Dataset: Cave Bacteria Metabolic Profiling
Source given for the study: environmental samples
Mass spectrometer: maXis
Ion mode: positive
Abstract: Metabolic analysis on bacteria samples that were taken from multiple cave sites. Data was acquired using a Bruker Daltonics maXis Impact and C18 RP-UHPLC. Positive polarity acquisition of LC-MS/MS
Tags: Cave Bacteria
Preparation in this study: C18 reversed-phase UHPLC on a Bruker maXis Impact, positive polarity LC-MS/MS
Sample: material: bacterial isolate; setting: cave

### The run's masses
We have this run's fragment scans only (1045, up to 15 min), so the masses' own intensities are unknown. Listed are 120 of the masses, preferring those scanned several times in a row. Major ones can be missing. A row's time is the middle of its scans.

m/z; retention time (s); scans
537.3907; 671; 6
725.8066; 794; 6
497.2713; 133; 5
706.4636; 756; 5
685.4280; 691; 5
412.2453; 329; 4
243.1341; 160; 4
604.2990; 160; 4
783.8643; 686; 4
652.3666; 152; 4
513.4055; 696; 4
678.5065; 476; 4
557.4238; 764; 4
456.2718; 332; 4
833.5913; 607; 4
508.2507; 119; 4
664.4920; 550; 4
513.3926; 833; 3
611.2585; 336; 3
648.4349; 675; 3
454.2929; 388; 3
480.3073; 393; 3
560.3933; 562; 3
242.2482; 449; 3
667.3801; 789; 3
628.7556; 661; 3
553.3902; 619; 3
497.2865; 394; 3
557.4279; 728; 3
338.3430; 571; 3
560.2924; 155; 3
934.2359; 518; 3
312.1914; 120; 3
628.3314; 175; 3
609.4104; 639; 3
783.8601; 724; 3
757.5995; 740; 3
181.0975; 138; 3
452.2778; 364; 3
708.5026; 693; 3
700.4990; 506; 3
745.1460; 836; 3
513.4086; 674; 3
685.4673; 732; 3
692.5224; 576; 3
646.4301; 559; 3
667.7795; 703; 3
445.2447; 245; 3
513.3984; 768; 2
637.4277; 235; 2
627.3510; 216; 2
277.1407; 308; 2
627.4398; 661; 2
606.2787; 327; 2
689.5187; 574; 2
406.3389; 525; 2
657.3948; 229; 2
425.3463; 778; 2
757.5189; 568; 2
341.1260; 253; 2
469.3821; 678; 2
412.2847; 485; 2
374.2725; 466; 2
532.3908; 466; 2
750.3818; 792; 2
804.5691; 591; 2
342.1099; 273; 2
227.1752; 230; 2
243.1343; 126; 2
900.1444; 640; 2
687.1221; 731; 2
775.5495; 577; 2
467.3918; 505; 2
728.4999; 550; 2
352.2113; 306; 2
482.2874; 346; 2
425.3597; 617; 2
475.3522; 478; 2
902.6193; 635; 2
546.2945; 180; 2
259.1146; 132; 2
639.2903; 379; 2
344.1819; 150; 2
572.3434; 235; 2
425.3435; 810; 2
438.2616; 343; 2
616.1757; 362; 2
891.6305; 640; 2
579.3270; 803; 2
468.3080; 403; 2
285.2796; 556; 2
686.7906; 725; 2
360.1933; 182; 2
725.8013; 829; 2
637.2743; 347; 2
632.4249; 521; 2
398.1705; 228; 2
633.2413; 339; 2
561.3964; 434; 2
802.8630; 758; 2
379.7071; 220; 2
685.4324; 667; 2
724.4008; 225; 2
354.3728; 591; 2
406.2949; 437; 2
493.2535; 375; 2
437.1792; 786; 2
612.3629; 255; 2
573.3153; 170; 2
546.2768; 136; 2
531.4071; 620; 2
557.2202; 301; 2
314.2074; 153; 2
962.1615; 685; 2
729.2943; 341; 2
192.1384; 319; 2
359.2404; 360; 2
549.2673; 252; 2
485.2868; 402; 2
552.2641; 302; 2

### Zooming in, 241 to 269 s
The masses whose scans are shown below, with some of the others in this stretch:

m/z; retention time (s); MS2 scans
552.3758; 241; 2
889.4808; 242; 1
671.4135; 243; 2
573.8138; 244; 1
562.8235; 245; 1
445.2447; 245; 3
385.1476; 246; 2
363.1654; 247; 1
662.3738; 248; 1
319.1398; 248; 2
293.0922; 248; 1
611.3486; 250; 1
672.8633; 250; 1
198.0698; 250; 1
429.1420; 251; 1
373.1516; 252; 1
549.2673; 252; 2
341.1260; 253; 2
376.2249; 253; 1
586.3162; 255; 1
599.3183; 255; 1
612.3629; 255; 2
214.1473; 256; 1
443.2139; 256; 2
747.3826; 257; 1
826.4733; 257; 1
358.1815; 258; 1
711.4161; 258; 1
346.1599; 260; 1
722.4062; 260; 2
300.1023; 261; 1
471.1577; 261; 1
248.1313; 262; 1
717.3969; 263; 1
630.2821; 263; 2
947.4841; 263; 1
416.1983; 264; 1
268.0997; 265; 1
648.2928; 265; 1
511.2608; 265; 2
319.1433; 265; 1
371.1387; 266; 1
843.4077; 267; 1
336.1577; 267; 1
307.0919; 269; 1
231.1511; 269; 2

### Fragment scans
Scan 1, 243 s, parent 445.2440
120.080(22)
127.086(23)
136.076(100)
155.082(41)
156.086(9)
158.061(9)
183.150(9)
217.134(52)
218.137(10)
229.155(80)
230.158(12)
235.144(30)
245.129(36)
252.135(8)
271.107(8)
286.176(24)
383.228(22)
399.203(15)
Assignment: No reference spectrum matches. No formula scored well. Mass differences fit C2H6O to 399.203.

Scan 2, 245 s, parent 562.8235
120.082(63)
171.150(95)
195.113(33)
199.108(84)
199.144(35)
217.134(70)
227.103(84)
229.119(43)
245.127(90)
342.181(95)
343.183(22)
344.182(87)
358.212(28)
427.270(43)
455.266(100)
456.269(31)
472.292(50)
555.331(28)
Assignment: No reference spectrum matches. No formula scored well.

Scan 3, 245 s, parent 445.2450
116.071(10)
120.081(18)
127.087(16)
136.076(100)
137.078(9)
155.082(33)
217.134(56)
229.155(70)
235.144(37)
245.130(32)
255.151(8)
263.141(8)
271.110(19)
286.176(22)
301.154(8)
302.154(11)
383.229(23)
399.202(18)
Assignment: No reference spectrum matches. Candidate ion formulas, none certain: C23H33N4O5+ 0.09. Mass differences fit C2H6O to 399.202. Fragments with one fitting formula: 116.071 C5H10NO2+.

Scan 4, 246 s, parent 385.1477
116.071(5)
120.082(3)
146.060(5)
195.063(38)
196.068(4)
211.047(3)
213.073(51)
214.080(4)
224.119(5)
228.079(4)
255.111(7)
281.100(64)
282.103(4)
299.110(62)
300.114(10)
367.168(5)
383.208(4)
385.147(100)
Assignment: Likely CC(O)CC(=O)OC(C)CC(=O)OC(C)CC(=O)OC(C)CC(=O)O (C16H26O9, [M+Na]+). (p = 0.75). Likely class: Carboxylic acids and derivatives.
Annotated peaks: m/z 385.147 C16H26NaO9+ (precursor); m/z 211.047 C6H11O8+ (loss of C10H15NaO)
Possible structures for C16H26O9 [M+Na]+ (probability): CC(O)CC(=O)OC(C)CC(=O)OC(C)CC(=O)OC(C)CC(=O)O (0.75); not listed (0.25)

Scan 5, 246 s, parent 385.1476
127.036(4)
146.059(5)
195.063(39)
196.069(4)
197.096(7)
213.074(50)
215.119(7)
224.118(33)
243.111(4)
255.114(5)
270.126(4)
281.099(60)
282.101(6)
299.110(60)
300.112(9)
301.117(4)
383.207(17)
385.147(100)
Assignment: Likely CC(O)CC(=O)OC(C)CC(=O)OC(C)CC(=O)OC(C)CC(=O)O (C16H26O9, [M+Na]+). (p = 0.74).
Annotated peaks: m/z 385.147 C16H26NaO9+ (precursor); m/z 197.096 C14H13O+; m/z 195.063 C8H12NaO4+ (loss of C8H14O5); m/z 127.036 C4H8NaO3+
Possible structures for C16H26O9 [M+Na]+ (probability): CC(O)CC(=O)OC(C)CC(=O)OC(C)CC(=O)OC(C)CC(=O)O (0.74); not listed (0.26)

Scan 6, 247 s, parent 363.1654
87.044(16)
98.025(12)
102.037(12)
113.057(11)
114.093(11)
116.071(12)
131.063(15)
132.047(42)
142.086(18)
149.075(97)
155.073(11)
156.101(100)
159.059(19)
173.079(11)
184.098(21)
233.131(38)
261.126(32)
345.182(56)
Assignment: Elutes with scan 4, and the two masses fit one molecule, C16H26O9, as [M+Na]+ there and [M+H]+ here. The ion is then C16H27O9+.

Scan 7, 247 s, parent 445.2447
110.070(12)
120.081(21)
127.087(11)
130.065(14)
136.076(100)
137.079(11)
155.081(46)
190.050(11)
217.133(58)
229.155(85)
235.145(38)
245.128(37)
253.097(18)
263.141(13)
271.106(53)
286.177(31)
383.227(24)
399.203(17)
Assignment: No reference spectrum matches. Candidate ion formulas, none certain: C23H33N4O5+ 0.10. Mass differences fit C2H6O to 399.203.

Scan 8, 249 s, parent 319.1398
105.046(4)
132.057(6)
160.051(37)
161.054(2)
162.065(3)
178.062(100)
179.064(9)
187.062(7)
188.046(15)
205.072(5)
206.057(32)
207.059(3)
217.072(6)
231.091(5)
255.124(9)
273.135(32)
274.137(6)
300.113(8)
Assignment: Ion C15H19N4O4+, likely [M+H]+ of C15H18N4O4; structure open. (p = 0.97).
Annotated peaks: m/z 273.135 C14H17N4O2+ (loss of CH2O2); m/z 255.124 C14H15N4O+ (loss of CH2O2 + H2O); m/z 217.072 C10H9N4O2+ (loss of C5H10O2); m/z 206.057 C9H8N3O3+ (loss of C6H11NO); m/z 205.072 C9H9N4O2+ (loss of C6H10O2); m/z 188.046 C9H6N3O2+ (loss of C6H13NO2); m/z 187.062 C9H7N4O+ (loss of C6H12O3); m/z 178.062 C8H8N3O2+ (loss of C7H11NO2); m/z 160.051 C8H6N3O+ (loss of C7H13NO3); m/z 132.057 C7H6N3+ (loss of C8H13NO4); m/z 105.046 C6H5N2+

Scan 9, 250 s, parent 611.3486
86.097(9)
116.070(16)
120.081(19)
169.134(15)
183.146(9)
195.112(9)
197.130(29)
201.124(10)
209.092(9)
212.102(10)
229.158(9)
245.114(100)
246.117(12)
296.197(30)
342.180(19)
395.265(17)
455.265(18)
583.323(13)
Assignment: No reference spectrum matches. No formula scored well. Fragments with one fitting formula: 116.070 C5H10NO2+, 86.097 C5H12N+.

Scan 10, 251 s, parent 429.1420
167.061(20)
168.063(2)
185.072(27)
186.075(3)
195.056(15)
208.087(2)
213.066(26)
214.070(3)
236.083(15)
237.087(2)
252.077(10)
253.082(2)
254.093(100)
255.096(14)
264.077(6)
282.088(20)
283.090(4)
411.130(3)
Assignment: Ion C20H21N4O7+, likely [M+H]+ of C20H20N4O7; structure open. (p = 0.95).
Annotated peaks: m/z 282.088 C15H12N3O3+ (loss of C5H9NO4); m/z 264.077 C15H10N3O2+ (loss of C5H11NO5); m/z 252.077 C14H10N3O2+ (loss of C6H11NO5); m/z 236.083 C14H10N3O+ (loss of C6H11NO6); m/z 213.066 C12H9N2O2+; m/z 195.056 C12H7N2O+; m/z 185.072 C11H9N2O+; m/z 167.061 C11H7N2+
Possible structures for C20H20N4O7 [M+H]+ (probability): O=C(O)CCC(NC(=O)C(CO)NC(=O)c1cc2c(cn1)[nH]c1ccccc12)C(=O)O (in silico) (0.22); not listed (0.78)

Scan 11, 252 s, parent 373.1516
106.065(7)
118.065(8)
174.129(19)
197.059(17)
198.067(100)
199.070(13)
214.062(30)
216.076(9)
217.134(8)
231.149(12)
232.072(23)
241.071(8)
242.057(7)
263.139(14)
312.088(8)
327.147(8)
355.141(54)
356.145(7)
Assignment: Ion formula probably C18H21N4O5+. (p = 0.65).
Annotated peaks: m/z 355.141 C18H19N4O4+ (loss of H2O); m/z 327.147 C17H19N4O3+ (loss of CH2O2); m/z 312.088 C17H14NO5+ (loss of CH7N3); m/z 263.139 C14H19N2O3+ (loss of C4H2N2O2); m/z 242.057 C12H8N3O3+ (loss of C6H13NO2); m/z 241.071 C12H9N4O2+ (loss of C6H12O3); m/z 232.072 C11H10N3O3+ (loss of C7H11NO2); m/z 231.149 C14H19N2O+ (loss of C4H2N2O4); m/z 217.134 C13H17N2O+ (loss of C5H4N2O4); m/z 216.076 C11H10N3O2+ (loss of C7H11NO3); m/z 214.062 C11H8N3O2+ (loss of C7H13NO3); m/z 198.067 C11H8N3O+ (loss of C7H13NO4); m/z 197.059 C13H9O2+ (loss of C5H12N4O3); m/z 174.129 C12H16N+ (loss of C6H5N3O5); m/z 118.065 C8H8N+; m/z 106.065 C7H8N+

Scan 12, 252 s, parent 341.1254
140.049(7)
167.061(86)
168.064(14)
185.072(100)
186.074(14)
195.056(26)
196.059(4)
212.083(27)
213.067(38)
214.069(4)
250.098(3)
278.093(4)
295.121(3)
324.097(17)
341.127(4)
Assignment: Ion C17H17N4O4+, likely [M+H]+ of C17H16N4O4; structure open. (p = 0.99).
Annotated peaks: m/z 341.127 C17H17N4O4+ (precursor); m/z 324.097 C17H14N3O4+ (loss of NH3); m/z 278.093 C16H12N3O2+ (loss of CH5NO2); m/z 213.067 C12H9N2O2+ (loss of C5H8N2O2); m/z 212.083 C12H10N3O+ (loss of C5H7NO3); m/z 195.056 C12H7N2O+ (loss of C5H10N2O3); m/z 185.072 C11H9N2O+ (loss of C6H8N2O3); m/z 167.061 C11H7N2+ (loss of C6H10N2O4); m/z 140.049 C10H6N+
Possible structures for C17H16N4O4 [M+H]+ (probability): NC(=O)CCC(NC(=O)c1cc2c(cn1)[nH]c1ccccc12)C(=O)O (0.19); NC(=O)CCC(NC(=O)c1nccc2c1[nH]c1ccccc12)C(=O)O (in silico) (0.06); not listed (0.75)

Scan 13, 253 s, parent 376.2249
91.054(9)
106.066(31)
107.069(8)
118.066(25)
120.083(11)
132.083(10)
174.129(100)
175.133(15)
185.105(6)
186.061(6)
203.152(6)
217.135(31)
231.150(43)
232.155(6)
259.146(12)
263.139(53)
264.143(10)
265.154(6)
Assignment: Ion formula probably C20H30N3O4+. (p = 0.88). Likely class: Carboxylic acids and derivatives.
Annotated peaks: m/z 265.154 C14H21N2O3+ (loss of C6H9NO); m/z 263.139 C14H19N2O3+ (loss of C6H11NO); m/z 259.146 C15H19N2O2+ (loss of C5H11NO2); m/z 231.150 C14H19N2O+ (loss of C6H11NO3); m/z 217.135 C13H17N2O+ (loss of C7H13NO3); m/z 174.129 C12H16N+; m/z 120.083 C8H10N+; m/z 118.066 C8H8N+; m/z 106.066 C7H8N+; m/z 91.054 C7H7+

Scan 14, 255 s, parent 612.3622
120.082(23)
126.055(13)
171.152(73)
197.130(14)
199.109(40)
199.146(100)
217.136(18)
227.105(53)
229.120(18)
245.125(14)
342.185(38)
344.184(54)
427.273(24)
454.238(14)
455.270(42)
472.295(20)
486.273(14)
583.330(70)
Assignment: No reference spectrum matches. No formula scored well.

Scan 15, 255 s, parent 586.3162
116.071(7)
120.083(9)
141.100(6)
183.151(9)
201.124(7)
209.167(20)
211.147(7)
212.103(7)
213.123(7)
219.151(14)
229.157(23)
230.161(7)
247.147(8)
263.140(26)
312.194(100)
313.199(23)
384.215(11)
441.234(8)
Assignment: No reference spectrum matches. No formula scored well. Fragments with one fitting formula: 116.071 C5H10NO2+.

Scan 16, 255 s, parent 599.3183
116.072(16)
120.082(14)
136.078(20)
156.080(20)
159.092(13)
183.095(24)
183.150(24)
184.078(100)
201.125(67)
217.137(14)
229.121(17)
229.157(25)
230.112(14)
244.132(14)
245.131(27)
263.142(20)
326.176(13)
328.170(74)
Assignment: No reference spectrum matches. No formula scored well. Fragments with one fitting formula: 116.072 C5H10NO2+.

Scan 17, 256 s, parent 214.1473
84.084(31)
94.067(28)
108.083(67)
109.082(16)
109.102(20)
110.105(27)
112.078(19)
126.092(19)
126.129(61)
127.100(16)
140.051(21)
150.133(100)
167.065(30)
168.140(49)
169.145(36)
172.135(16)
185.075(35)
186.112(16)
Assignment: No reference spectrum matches. No formula scored well. Mass differences fit C2H2O to 172.135, CH2O2 + H2O to 150.133. Fragments with one fitting formula: 168.140 C10H18NO+, 126.129 C8H16N+, 108.083 C7H10N+, 94.067 C6H8N+.

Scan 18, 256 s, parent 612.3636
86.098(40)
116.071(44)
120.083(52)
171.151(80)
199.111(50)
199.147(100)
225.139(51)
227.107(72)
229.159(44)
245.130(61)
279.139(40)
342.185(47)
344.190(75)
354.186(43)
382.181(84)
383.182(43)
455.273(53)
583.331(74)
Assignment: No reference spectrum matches. No formula scored well. Fragments with one fitting formula: 171.151 C9H19N2O+, 116.071 C5H10NO2+, 86.098 C5H12N+.

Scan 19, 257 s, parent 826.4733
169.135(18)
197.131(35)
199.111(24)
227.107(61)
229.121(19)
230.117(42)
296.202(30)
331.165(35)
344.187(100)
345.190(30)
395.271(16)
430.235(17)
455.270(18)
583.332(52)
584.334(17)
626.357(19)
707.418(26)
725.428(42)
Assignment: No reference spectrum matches. No formula scored well.

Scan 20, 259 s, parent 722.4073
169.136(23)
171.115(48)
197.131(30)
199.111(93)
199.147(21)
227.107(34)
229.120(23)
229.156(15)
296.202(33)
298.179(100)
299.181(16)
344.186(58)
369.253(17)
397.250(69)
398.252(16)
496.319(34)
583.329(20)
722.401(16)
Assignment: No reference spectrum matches. Candidate ion formulas, none certain: C45H56NO7+ 0.09.

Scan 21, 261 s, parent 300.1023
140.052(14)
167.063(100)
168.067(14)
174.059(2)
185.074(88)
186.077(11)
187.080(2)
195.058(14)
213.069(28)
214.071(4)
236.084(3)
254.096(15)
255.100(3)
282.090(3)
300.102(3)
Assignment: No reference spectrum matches. Candidate ion formulas, none certain: C12H18N3O4S+ 0.61. The first would be C12H17N3O4S as [M+H]+. Assuming C12H18N3O4S+: assigned product ions: 254.096 C11H16N3O2S+, 213.069 C9H13N2O2S+, 195.058 C9H11N2OS+, 185.074 C8H13N2OS+, 167.063 C8H11N2S+, 140.052 C7H10NS+. Mass differences fit CH2O2 to 254.096.

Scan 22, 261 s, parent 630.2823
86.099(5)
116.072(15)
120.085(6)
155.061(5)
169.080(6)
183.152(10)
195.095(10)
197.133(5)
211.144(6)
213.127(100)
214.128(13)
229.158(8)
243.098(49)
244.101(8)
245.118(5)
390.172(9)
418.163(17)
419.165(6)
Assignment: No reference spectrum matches. No formula scored well. Fragments with one fitting formula: 116.072 C5H10NO2+.

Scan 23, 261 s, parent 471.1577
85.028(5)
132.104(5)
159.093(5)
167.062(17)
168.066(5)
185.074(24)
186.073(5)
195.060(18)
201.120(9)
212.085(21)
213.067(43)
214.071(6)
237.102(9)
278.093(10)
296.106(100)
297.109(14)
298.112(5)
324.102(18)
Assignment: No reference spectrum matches. Candidate ion formulas, none certain: C24H27N2O6S+ 0.11.

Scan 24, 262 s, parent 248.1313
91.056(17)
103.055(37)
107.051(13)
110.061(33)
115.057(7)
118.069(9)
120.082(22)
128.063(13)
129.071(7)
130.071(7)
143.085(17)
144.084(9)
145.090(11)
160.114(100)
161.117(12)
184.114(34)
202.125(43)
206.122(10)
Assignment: Ion C14H18NO3+, likely [M+H]+ of C14H17NO3; structure open. (p = 0.89).
Annotated peaks: m/z 202.125 C13H16NO+ (loss of CH2O2); m/z 143.085 C11H11+ (loss of C3H7NO3); m/z 129.071 C10H9+ (loss of C4H9NO3); m/z 120.082 C8H10N+ (loss of C6H8O3); m/z 110.061 C6H8NO+ (loss of C8H10O2); m/z 107.051 C7H7O+ (loss of C7H11NO2); m/z 103.055 C8H7+ (loss of C6H11NO3)
Possible structures for C14H17NO3 [M+H]+ (probability): 2-(4-oxopent-2-en-2-ylamino)-3-phenylpropanoic acid, CC(=O)C=C(C)NC(Cc1ccccc1)C(=O)O (0.44); not listed (0.56)

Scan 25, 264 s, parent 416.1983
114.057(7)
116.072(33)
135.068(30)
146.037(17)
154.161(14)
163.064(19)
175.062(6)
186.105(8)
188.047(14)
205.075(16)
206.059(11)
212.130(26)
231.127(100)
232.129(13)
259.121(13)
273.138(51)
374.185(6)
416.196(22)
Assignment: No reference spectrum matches. No formula scored well. Fragments with one fitting formula: 116.072 C5H10NO2+, 114.057 C5H8NO2+.

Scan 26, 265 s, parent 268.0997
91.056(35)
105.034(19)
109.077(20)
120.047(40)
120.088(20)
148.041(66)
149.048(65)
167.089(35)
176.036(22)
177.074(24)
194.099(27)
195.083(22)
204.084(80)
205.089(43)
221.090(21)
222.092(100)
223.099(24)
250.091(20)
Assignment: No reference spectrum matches. Candidate ion formulas, none certain: C13H18NO3S+ 0.65. The first would be C13H17NO3S as [M+H]+. Assuming C13H18NO3S+: assigned product ions: 250.091 C13H16NO2S+, 222.092 C12H16NOS+, 204.084 C12H14NS+, 195.083 C11H15OS+, 194.099 C11H16NS+, 177.074 C11H13S+, 167.089 C10H15S+, 120.047 C4H10NOS+, 105.034 C7H5O+, 91.056 C4H11S+. Mass differences fit H2O to 250.091, CH2O2 to 222.092, CH2O2 + H2O to 204.084, C2H2O3 to 194.099.

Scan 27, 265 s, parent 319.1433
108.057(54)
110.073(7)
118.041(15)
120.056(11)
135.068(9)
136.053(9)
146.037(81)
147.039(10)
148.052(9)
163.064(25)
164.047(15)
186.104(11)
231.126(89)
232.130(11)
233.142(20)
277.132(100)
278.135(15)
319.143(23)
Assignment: Ion C15H19N4O4+, likely [M+H]+ of C15H18N4O4; structure open. (p = 0.73).
Annotated peaks: m/z 319.143 C15H19N4O4+ (precursor); m/z 277.132 C13H17N4O3+ (loss of C2H2O); m/z 233.142 C12H17N4O+ (loss of C3H2O3); m/z 231.126 C12H15N4O+ (loss of C3H4O3); m/z 135.068 C6H7N4+ (loss of C9H12O4); m/z 120.056 C6H6N3+ (loss of C9H13NO4); m/z 118.041 C6H4N3+

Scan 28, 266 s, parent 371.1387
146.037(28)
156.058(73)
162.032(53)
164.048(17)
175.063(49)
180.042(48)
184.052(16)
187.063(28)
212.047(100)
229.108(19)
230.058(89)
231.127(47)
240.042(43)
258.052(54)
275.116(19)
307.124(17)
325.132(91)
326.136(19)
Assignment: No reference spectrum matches. No formula scored well. Mass differences fit CH2O2 to 325.132, CH2O2 + H2O to 307.124.

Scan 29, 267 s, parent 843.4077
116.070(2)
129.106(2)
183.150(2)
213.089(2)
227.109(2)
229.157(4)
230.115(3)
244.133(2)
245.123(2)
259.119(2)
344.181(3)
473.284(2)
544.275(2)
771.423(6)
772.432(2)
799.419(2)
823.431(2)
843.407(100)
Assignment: Ion formula probably C41H56N8NaO10+. Another ion of the same compound would help confirm this. (p = 0.62).
Annotated peaks: m/z 843.407 C41H56N8NaO10+ (precursor); m/z 799.419 C40H56N8NaO8+ (loss of CO2); m/z 183.150 C10H19N2O+; m/z 116.070 C5H10NO2+

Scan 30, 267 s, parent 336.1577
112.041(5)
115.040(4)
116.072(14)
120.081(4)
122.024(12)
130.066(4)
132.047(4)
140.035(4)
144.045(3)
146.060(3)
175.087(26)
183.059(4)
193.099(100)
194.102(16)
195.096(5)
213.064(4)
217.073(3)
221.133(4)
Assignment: Ion C16H22N3O5+, likely [M+H]+ of C16H21N3O5; structure open. This scan alone may not settle the call. (p = 0.70).
Annotated peaks: m/z 195.096 C6H15N2O5+ (loss of C10H7N); m/z 175.087 C10H11N2O+ (loss of C6H11NO4); m/z 122.024 C6H4NO2+; m/z 116.072 C5H10NO2+; m/z 112.041 C5H6NO2+

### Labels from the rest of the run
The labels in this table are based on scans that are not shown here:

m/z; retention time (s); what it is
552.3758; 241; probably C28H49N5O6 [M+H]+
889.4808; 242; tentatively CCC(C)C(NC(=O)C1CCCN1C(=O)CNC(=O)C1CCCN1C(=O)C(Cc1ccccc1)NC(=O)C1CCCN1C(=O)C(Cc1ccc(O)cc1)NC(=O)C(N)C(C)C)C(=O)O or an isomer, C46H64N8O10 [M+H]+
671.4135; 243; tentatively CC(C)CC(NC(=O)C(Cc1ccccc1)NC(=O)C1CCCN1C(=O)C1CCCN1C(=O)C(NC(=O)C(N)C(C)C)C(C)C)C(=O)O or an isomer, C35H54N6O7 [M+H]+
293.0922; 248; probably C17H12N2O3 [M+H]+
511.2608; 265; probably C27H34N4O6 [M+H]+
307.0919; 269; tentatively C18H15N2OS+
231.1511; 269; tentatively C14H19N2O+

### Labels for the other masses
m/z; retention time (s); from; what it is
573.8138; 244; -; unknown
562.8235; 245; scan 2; unknown
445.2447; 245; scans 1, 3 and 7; unknown
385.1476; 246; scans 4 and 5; likely CC(O)CC(=O)OC(C)CC(=O)OC(C)CC(=O)OC(C)CC(=O)O, C16H26O9 [M+Na]+
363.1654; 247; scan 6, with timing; probably [M+H]+ of the molecule that gives 385.1476 (C16H26O9)
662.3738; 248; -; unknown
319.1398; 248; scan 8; probably C15H18N4O4 [M+H]+
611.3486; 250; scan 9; unknown
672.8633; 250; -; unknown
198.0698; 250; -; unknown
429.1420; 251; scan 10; probably C20H20N4O7 [M+H]+
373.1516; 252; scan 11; tentatively C18H21N4O5+
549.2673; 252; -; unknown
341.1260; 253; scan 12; probably C17H16N4O4 [M+H]+
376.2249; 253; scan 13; tentatively C20H30N3O4+
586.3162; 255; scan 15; unknown
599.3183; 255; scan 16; unknown
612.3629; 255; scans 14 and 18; unknown
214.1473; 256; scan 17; unknown
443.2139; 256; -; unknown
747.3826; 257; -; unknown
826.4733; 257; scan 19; unknown
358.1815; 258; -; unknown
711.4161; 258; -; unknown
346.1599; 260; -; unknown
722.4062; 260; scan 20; unknown
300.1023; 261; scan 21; unknown
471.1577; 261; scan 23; unknown
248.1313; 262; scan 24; probably C14H17NO3 [M+H]+
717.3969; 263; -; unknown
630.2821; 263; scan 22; unknown
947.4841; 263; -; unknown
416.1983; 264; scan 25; unknown
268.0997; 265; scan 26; unknown
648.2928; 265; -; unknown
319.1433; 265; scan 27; probably C15H18N4O4 [M+H]+
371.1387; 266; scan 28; unknown
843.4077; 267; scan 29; tentatively C41H56N8NaO10+
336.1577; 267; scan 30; probably C16H21N3O5 [M+H]+

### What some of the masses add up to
- At 246 s, 2 masses probably come from one molecule, likely CC(O)CC(=O)OC(C)CC(=O)OC(C)CC(=O)OC(C)CC(=O)O (C16H26O9): 385.1476 [M+Na]+ and 363.1654 [M+H]+.